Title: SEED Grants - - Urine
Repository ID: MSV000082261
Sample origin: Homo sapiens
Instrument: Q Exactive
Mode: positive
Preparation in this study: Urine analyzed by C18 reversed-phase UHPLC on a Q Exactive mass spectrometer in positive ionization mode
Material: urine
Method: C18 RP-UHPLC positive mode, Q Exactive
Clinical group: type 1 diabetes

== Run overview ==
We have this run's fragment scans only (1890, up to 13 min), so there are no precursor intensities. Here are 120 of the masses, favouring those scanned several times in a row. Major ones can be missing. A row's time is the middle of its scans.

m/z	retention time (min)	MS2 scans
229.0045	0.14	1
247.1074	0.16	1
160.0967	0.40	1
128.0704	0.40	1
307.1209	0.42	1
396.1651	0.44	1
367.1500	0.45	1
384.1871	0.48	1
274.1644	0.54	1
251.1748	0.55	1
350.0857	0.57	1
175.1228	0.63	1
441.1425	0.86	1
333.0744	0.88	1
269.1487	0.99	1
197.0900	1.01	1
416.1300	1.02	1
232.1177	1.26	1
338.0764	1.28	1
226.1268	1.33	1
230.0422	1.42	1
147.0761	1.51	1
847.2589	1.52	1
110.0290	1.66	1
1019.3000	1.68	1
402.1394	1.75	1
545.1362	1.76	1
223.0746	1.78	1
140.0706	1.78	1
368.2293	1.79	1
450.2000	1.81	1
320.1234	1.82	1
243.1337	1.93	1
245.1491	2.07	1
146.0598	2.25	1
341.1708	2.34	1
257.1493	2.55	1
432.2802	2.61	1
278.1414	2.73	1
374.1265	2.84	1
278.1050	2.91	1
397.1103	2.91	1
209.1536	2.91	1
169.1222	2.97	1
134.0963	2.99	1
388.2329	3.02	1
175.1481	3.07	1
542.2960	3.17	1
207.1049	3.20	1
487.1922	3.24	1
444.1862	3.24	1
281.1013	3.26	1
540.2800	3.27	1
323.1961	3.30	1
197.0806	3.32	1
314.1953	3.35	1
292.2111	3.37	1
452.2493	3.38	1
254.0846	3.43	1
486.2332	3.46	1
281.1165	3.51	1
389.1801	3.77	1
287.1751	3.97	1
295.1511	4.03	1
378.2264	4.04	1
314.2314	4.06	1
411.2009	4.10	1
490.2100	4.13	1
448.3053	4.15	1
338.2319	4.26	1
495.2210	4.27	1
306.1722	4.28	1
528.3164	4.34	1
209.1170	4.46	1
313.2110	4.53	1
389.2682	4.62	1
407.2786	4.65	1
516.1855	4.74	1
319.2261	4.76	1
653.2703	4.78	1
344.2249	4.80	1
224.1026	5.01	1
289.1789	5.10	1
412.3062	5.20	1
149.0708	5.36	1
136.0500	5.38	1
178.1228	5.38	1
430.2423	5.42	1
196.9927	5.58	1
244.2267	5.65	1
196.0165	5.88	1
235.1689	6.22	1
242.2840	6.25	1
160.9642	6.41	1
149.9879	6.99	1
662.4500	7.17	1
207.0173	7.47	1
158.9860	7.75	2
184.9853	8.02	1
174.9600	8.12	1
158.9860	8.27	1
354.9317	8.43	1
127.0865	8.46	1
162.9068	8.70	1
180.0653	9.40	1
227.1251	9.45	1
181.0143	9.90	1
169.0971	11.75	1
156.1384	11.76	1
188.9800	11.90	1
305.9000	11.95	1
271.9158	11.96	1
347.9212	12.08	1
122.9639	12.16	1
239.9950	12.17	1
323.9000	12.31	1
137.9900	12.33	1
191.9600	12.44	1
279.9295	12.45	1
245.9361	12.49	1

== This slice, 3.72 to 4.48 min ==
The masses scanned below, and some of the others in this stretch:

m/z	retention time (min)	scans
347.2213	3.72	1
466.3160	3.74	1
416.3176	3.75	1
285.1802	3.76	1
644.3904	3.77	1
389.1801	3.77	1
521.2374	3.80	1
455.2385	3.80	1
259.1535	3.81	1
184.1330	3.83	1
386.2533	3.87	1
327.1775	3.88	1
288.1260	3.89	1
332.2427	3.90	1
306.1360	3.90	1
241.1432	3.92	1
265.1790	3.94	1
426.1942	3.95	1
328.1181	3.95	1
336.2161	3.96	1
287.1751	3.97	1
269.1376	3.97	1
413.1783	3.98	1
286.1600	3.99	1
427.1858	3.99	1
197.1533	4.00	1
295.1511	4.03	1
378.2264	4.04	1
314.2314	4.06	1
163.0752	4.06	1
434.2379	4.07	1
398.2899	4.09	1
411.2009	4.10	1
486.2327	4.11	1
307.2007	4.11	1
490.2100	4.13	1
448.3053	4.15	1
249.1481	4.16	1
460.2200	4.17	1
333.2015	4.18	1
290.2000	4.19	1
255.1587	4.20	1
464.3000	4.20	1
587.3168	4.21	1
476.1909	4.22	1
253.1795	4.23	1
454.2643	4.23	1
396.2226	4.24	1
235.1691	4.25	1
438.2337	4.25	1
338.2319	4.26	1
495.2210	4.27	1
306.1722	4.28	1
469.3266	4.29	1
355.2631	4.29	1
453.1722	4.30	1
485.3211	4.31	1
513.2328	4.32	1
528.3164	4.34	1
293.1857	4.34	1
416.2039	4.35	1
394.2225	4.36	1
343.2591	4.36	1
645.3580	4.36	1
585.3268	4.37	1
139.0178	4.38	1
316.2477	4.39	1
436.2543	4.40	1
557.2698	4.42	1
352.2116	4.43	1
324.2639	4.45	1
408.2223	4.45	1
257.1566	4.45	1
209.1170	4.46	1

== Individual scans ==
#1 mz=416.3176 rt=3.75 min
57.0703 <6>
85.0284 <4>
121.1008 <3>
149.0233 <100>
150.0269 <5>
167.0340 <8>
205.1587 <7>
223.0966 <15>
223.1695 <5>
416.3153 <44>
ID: Fragments with one fitting formula: 57.0703 C4H9+. Candidate ion formulas, none certain: C23H46NO3S+, score 0.11.

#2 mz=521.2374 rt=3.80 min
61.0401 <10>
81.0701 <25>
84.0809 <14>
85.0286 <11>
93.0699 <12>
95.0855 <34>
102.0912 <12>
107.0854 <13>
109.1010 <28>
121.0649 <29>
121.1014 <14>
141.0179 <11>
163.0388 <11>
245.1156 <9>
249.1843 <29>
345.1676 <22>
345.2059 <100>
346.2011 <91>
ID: Losses from the precursor: C6H8O6 to 345.2059. Fragments with one fitting formula: 121.0649 C8H9O+, 109.1010 C8H13+, 95.0855 C7H11+, 84.0809 C5H10N+, 81.0701 C6H9+.

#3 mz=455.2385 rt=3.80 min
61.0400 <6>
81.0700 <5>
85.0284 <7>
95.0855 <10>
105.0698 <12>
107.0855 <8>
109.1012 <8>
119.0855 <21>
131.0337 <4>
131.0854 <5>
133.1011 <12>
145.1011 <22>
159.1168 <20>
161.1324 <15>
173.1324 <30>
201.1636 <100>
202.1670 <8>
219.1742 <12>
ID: Fragments with one fitting formula: 173.1324 C13H17+, 161.1324 C12H17+, 159.1168 C12H15+, 145.1011 C11H13+, 119.0855 C9H11+. Candidate ion formulas, none certain: C22H35N2O8+, score 0.42. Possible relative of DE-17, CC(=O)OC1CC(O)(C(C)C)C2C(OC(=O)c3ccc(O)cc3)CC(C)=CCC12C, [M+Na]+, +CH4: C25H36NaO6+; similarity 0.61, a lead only.

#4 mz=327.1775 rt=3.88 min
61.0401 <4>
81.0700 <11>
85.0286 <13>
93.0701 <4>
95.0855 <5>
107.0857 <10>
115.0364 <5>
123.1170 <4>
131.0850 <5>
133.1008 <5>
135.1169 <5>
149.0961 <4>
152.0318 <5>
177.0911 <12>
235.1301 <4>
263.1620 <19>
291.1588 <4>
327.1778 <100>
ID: Losses from the precursor: CH2O2 + H2O to 263.1620. Fragment formulas: 263.1620 C14H24NaO3+, 85.0286 C4H5O2+. Tentative composition C15H28NaO6+.

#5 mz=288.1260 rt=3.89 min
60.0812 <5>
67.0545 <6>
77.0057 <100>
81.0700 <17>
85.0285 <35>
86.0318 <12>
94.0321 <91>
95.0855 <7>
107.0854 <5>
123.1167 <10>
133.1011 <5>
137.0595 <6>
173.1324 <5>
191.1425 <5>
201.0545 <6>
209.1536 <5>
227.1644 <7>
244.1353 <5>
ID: Assigned product ions: 94.0321 C2H8NOS+, 85.0285 C4H5O2+, 77.0057 C2H5OS+. Tentative composition C13H22NO4S+.

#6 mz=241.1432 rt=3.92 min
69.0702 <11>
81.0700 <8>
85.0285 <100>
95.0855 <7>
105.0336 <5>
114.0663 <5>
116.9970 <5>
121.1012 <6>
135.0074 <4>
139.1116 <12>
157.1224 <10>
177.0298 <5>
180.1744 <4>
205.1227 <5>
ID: Assigned product ions: 157.1224 C9H17O2+, 139.1116 C9H15O+, 95.0855 C7H11+, 85.0285 C4H5O2+, 81.0700 C6H9+, 69.0702 C5H9+. Tentative composition C13H21O4+.

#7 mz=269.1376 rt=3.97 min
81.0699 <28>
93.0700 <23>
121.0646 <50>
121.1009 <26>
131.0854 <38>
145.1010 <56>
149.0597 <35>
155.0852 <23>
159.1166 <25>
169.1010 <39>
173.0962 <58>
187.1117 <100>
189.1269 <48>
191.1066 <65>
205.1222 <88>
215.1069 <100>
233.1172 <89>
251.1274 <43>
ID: Peaks explained: 215.1069 C14H15O2+, 187.1117 C13H15O+. C14H21O5+; most likely C14H20O5 as [M+H]+. No structure assigned.

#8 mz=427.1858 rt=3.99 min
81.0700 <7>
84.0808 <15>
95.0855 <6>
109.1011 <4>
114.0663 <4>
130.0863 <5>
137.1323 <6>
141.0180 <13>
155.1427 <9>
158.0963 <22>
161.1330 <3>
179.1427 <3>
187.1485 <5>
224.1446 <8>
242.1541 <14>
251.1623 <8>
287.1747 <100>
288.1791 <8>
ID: Fragments with one fitting formula: 158.0963 C11H12N+, 137.1323 C10H17+, 95.0855 C7H11+, 84.0808 C5H10N+, 81.0700 C6H9+.

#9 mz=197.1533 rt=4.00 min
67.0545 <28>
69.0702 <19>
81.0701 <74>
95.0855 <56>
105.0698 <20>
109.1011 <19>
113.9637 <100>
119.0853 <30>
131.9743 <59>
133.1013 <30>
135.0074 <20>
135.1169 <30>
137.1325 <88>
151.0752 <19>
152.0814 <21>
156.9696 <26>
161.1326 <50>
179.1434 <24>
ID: Losses from the precursor: H2O to 179.1434, 2 H2O to 161.1326, C2H4O2 to 137.1325. Fragments with one fitting formula: 137.1325 C10H17+, 135.1169 C10H15+, 95.0855 C7H11+, 81.0701 C6H9+, 67.0545 C5H7+.

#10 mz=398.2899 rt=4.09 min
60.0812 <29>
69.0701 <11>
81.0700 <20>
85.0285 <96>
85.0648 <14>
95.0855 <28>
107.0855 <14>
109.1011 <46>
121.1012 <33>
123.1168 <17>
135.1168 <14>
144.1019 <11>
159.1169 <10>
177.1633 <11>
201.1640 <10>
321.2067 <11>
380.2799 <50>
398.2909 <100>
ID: Assigned product ions: 380.2799 C22H38NO4+, 109.1011 C8H13+, 85.0285 C4H5O2+. Lipid: CAR 15:2;O (C22H39NO5, [M+H]+).

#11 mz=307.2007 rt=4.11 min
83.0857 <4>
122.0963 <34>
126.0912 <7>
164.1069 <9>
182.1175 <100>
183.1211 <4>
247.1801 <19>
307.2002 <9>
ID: Fragment formulas: 247.1801 C15H23N2O+, 182.1175 C10H16NO2+, 122.0963 C8H12N+. Tentative composition C17H27N2O3+.

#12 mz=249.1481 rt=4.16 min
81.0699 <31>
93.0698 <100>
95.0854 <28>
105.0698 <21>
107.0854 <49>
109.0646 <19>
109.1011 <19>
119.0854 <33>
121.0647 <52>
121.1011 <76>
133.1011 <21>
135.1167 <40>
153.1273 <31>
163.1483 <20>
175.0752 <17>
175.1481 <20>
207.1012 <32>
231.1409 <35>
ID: Assigned product ions: 121.1011 C9H13+, 121.0647 C8H9O+, 93.0698 C7H9+. Ion formula C15H21O3+; adduct and structure open.

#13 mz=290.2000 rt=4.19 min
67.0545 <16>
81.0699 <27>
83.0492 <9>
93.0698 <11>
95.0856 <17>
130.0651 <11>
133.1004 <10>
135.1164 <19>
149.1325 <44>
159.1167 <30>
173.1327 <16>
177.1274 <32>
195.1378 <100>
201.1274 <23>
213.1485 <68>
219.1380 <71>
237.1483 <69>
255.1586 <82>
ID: Fragments with one fitting formula: 95.0856 C7H11+, 83.0492 C5H7O+, 81.0699 C6H9+, 67.0545 C5H7+.

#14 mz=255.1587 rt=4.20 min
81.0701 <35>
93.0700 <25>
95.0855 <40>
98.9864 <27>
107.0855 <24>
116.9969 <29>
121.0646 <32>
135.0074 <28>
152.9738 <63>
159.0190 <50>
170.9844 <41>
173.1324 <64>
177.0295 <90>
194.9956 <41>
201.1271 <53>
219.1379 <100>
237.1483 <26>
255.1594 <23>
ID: Assigned product ions: 219.1379 C14H19O2+, 201.1271 C14H17O+, 173.1324 C13H17+, 121.0646 C8H9O+, 95.0855 C7H11+, 81.0701 C6H9+. Ion formula C14H23O4+; adduct and structure open.

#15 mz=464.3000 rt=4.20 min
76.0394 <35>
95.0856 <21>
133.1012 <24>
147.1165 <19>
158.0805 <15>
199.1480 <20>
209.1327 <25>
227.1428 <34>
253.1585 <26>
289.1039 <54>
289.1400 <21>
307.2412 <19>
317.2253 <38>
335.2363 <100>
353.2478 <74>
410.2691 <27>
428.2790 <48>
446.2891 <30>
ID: Assigned ions: 428.2790 C26H38NO4+, 353.2478 C24H33O2+, 335.2363 C24H31O+, 317.2253 C24H29+. C26H42NO6+; most likely C26H41NO6 as [M+H]+. No structure assigned. Likely class: Steroids and steroid derivatives.
Chance of each structure for C26H41NO6 [M+H]+: 10% CC(CCC(=O)NCC(=O)O)C1CCC2C3C(O)CC4CC(O)CCC4(C)C3CC(=O)C12C (in silico) | 90% not listed

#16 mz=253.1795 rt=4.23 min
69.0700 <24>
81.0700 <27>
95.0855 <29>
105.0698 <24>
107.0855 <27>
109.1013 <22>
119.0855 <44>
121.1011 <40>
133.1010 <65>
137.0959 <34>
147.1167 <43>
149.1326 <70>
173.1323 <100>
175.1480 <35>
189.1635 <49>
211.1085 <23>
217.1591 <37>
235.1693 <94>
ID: Level 3: related to the [M+H-H2O]+ ion of 5-hydroxyculmorin, CC1(C)C(O)CCC2(C)C3C(O)CC2(C)C(O)C31, with +O (+15.9949 Da). Ion formula C15H25O3+. Treat the relationship as a lead only.

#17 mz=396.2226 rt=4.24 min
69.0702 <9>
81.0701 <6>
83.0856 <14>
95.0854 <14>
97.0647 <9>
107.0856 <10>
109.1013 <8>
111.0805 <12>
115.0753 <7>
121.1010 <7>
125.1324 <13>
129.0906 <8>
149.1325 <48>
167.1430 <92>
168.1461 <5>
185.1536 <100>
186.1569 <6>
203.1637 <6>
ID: Assigned ions: 185.1536 C11H21O2+, 167.1430 C11H19O+, 149.1325 C11H17+. C17H34NO9+; most likely C17H30O9 as [M+NH4]+. No structure assigned.

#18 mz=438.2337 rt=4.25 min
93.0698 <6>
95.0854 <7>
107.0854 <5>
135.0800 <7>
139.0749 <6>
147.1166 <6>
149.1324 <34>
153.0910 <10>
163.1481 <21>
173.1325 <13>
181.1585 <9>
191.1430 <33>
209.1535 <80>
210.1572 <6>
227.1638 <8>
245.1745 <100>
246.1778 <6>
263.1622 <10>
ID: Fragments: 245.1745 C13H25O4+, 209.1535 C13H21O2+, 191.1430 C13H19O+, 173.1325 C13H17+, 163.1481 C12H19+, 149.1324 C11H17+. C19H36NO10+; most likely C19H32O10 as [M+NH4]+. No structure assigned.

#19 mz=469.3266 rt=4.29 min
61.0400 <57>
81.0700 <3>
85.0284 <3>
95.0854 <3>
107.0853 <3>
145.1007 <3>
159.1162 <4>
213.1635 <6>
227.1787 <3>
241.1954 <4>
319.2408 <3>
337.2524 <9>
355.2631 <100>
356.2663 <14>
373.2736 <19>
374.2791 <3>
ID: Assigned product ions: 373.2736 C24H37O3+, 355.2631 C24H35O2+, 337.2524 C24H33O+, 213.1635 C16H21+. C25H45N2O6+; most likely C25H41NO6 as [M+NH4]+. No structure assigned.
Chance of each structure for C25H41NO6 [M+NH4]+: 22% CC(CCC(=O)O)C1CCC2C3C(O)CC4CC(OC(N)=O)CCC4(C)C3CC(O)C12C (in silico) | 78% not listed

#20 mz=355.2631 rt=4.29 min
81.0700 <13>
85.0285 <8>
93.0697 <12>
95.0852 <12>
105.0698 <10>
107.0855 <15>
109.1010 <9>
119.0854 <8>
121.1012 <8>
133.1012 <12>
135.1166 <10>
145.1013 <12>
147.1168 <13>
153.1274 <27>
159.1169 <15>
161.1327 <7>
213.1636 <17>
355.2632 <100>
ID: Ion formula C24H35O2+; adduct and structure open. Likely class: Steroids and steroid derivatives.

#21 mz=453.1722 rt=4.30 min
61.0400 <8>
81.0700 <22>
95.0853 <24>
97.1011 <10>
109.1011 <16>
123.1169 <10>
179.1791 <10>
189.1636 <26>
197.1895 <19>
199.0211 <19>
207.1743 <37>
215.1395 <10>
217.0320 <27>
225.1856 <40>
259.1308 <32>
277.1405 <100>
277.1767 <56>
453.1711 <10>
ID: Assigned product ions: 277.1767 C15H26NaO3+, 277.1405 C14H22NaO4+. C20H30NaO10+; most likely C20H30O10 as [M+Na]+. No structure assigned.

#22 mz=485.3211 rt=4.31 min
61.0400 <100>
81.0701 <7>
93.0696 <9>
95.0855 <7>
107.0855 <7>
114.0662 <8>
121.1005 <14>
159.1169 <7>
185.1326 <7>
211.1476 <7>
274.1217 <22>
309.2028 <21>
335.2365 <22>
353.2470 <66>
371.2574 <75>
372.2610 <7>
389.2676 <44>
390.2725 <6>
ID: Fragments with one fitting formula: 159.1169 C12H15+, 121.1005 C9H13+, 95.0855 C7H11+, 93.0696 C7H9+, 81.0701 C6H9+. Candidate ion formulas, none certain: C25H45N2O7+, score 0.37.

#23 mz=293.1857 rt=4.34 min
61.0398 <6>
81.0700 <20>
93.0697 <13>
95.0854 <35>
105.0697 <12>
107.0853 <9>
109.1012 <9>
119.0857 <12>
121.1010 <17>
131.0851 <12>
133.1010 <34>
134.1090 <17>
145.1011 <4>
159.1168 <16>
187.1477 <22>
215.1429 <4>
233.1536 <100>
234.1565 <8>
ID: Peaks explained: 233.1536 C15H21O2+, 187.1477 C14H19+, 133.1010 C10H13+, 95.0854 C7H11+. Tentative composition C16H25N2O3+.

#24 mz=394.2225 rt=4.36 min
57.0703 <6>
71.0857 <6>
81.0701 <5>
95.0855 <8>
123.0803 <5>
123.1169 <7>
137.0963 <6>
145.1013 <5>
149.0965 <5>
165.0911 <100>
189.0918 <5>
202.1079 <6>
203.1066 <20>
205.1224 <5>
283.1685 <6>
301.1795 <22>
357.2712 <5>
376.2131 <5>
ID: Assigned ions: 301.1795 C19H25O3+, 203.1066 C13H15O2+, 165.0911 C10H13O2+, 123.1169 C9H15+, 95.0855 C7H11+, 71.0857 C5H11+. Ion formula C21H32NO6+; adduct and structure open.

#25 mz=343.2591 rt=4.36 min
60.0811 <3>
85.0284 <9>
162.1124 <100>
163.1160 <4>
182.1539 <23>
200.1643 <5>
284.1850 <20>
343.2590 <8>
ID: Assigned ions: 284.1850 C15H26NO4+, 182.1539 C11H20NO+, 162.1124 C7H16NO3+, 85.0284 C4H5O2+. Tentative composition C18H35N2O4+.

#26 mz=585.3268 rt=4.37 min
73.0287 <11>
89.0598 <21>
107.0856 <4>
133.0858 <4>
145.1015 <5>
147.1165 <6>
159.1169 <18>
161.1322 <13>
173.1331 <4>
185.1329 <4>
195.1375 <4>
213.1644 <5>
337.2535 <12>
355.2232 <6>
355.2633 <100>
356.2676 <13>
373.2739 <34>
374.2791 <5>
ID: Assigned ions: 373.2739 C24H37O3+, 355.2633 C24H35O2+. Ion formula C30H49O11+; adduct and structure open. Likely class: Steroids and steroid derivatives.
Chance of each structure for C30H48O11 [M+H]+: 8% hyocholate 6-O-(beta-glucuronate), CC(CCC(=O)O)C1CCC2C3C(O)C(OC4OC(C(=O)O)C(O)C(O)C4O)C4CC(O)CCC4(C)C3CCC12C | 6% CC(CCC(=O)O)C1CCC2C3C(OC4OC(C(=O)O)C(O)C(O)C4O)C(O)C4CC(O)CCC4(C)C3CCC12C | 86% not listed

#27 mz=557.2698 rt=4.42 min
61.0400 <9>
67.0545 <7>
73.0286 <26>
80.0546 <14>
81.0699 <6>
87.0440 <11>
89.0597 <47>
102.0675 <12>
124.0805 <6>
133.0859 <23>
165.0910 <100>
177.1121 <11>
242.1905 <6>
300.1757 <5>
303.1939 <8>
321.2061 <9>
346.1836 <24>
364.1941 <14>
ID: Fragments with one fitting formula: 133.0859 C6H13O3+, 89.0597 C4H9O2+, 87.0440 C4H7O2+, 73.0286 C3H5O2+, 67.0545 C5H7+.

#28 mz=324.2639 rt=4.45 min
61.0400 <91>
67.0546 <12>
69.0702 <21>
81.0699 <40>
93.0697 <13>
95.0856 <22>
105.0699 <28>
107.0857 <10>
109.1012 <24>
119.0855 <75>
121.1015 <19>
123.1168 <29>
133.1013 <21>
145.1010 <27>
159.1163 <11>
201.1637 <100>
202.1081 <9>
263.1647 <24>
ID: Fragments with one fitting formula: 123.1168 C9H15+, 119.0855 C9H11+, 109.1012 C8H13+, 105.0699 C8H9+, 81.0699 C6H9+. Candidate ion formulas, none certain: C18H34N3O2+, score 0.41.

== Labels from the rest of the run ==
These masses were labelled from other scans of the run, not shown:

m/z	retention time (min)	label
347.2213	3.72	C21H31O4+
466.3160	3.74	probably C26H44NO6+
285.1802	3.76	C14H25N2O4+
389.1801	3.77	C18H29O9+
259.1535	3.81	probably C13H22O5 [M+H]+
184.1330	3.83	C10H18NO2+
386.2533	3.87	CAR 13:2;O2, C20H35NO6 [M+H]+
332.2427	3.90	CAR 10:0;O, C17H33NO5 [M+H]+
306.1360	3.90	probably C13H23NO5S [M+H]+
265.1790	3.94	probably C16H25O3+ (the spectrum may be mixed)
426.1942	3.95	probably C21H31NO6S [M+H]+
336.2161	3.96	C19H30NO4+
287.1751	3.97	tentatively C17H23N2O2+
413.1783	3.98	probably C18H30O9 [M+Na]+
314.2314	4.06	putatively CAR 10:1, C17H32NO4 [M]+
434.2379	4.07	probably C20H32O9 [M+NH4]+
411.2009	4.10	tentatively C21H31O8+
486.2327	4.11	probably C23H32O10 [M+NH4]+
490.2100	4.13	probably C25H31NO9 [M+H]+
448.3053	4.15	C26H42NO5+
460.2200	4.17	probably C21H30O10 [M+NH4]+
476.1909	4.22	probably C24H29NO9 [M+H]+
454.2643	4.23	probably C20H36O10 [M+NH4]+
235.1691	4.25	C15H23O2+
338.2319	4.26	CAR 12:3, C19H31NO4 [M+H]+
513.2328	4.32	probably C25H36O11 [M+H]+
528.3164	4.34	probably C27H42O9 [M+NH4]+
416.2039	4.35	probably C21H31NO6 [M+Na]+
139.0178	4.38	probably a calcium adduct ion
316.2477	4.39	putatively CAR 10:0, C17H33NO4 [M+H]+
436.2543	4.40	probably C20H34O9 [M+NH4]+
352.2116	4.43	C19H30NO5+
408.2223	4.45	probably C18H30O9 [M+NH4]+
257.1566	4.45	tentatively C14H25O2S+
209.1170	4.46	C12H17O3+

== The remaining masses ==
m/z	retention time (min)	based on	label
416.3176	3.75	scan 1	unlabelled
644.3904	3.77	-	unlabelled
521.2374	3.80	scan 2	unlabelled
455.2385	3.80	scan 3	unlabelled
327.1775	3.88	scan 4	tentatively C15H28NaO6+
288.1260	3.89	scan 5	tentatively C13H22NO4S+
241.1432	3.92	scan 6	tentatively C13H21O4+
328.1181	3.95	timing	probably [M+Na]+ of the molecule that gives 306.1360 (C13H23NO5S)
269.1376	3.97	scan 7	probably C14H20O5 [M+H]+
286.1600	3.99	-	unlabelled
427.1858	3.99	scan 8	unlabelled
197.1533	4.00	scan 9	unlabelled
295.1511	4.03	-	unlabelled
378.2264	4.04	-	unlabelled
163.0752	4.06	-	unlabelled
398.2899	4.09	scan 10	CAR 15:2;O, C22H39NO5 [M+H]+
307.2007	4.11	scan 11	tentatively C17H27N2O3+
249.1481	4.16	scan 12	C15H21O3+
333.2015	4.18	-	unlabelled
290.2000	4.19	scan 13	unlabelled
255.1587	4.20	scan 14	C14H23O4+
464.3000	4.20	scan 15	probably C26H41NO6 [M+H]+
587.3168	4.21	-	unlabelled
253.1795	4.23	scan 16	C15H25O3+
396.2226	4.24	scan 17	probably C17H30O9 [M+NH4]+
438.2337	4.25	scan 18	probably C19H32O10 [M+NH4]+
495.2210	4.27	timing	probably [M+H-H2O]+ of the molecule that gives 513.2328 (C25H36O11)
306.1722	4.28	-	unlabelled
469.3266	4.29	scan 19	probably C25H41NO6 [M+NH4]+
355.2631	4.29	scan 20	C24H35O2+
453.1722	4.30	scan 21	probably C20H30O10 [M+Na]+
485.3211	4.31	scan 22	unlabelled
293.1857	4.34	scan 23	tentatively C16H25N2O3+
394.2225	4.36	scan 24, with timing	probably [M+H]+ of the molecule that gives 416.2039 (C21H31NO6)
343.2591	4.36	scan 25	tentatively C18H35N2O4+
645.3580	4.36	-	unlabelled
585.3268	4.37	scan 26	C30H49O11+
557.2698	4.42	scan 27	unlabelled
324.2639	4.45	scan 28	unlabelled

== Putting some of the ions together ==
- At 3.90 min, 2 masses probably come from one molecule, C13H23NO5S: 306.1360 [M+H]+ and 328.1181 [M+Na]+.
- At 4.32 min, 2 masses probably come from one molecule, C25H36O11: 513.2328 [M+H]+ and 495.2210 [M+H-H2O]+.
- At 4.35 min, 2 masses probably come from one molecule, C21H31NO6: 416.2039 [M+Na]+ and 394.2225 [M+H]+.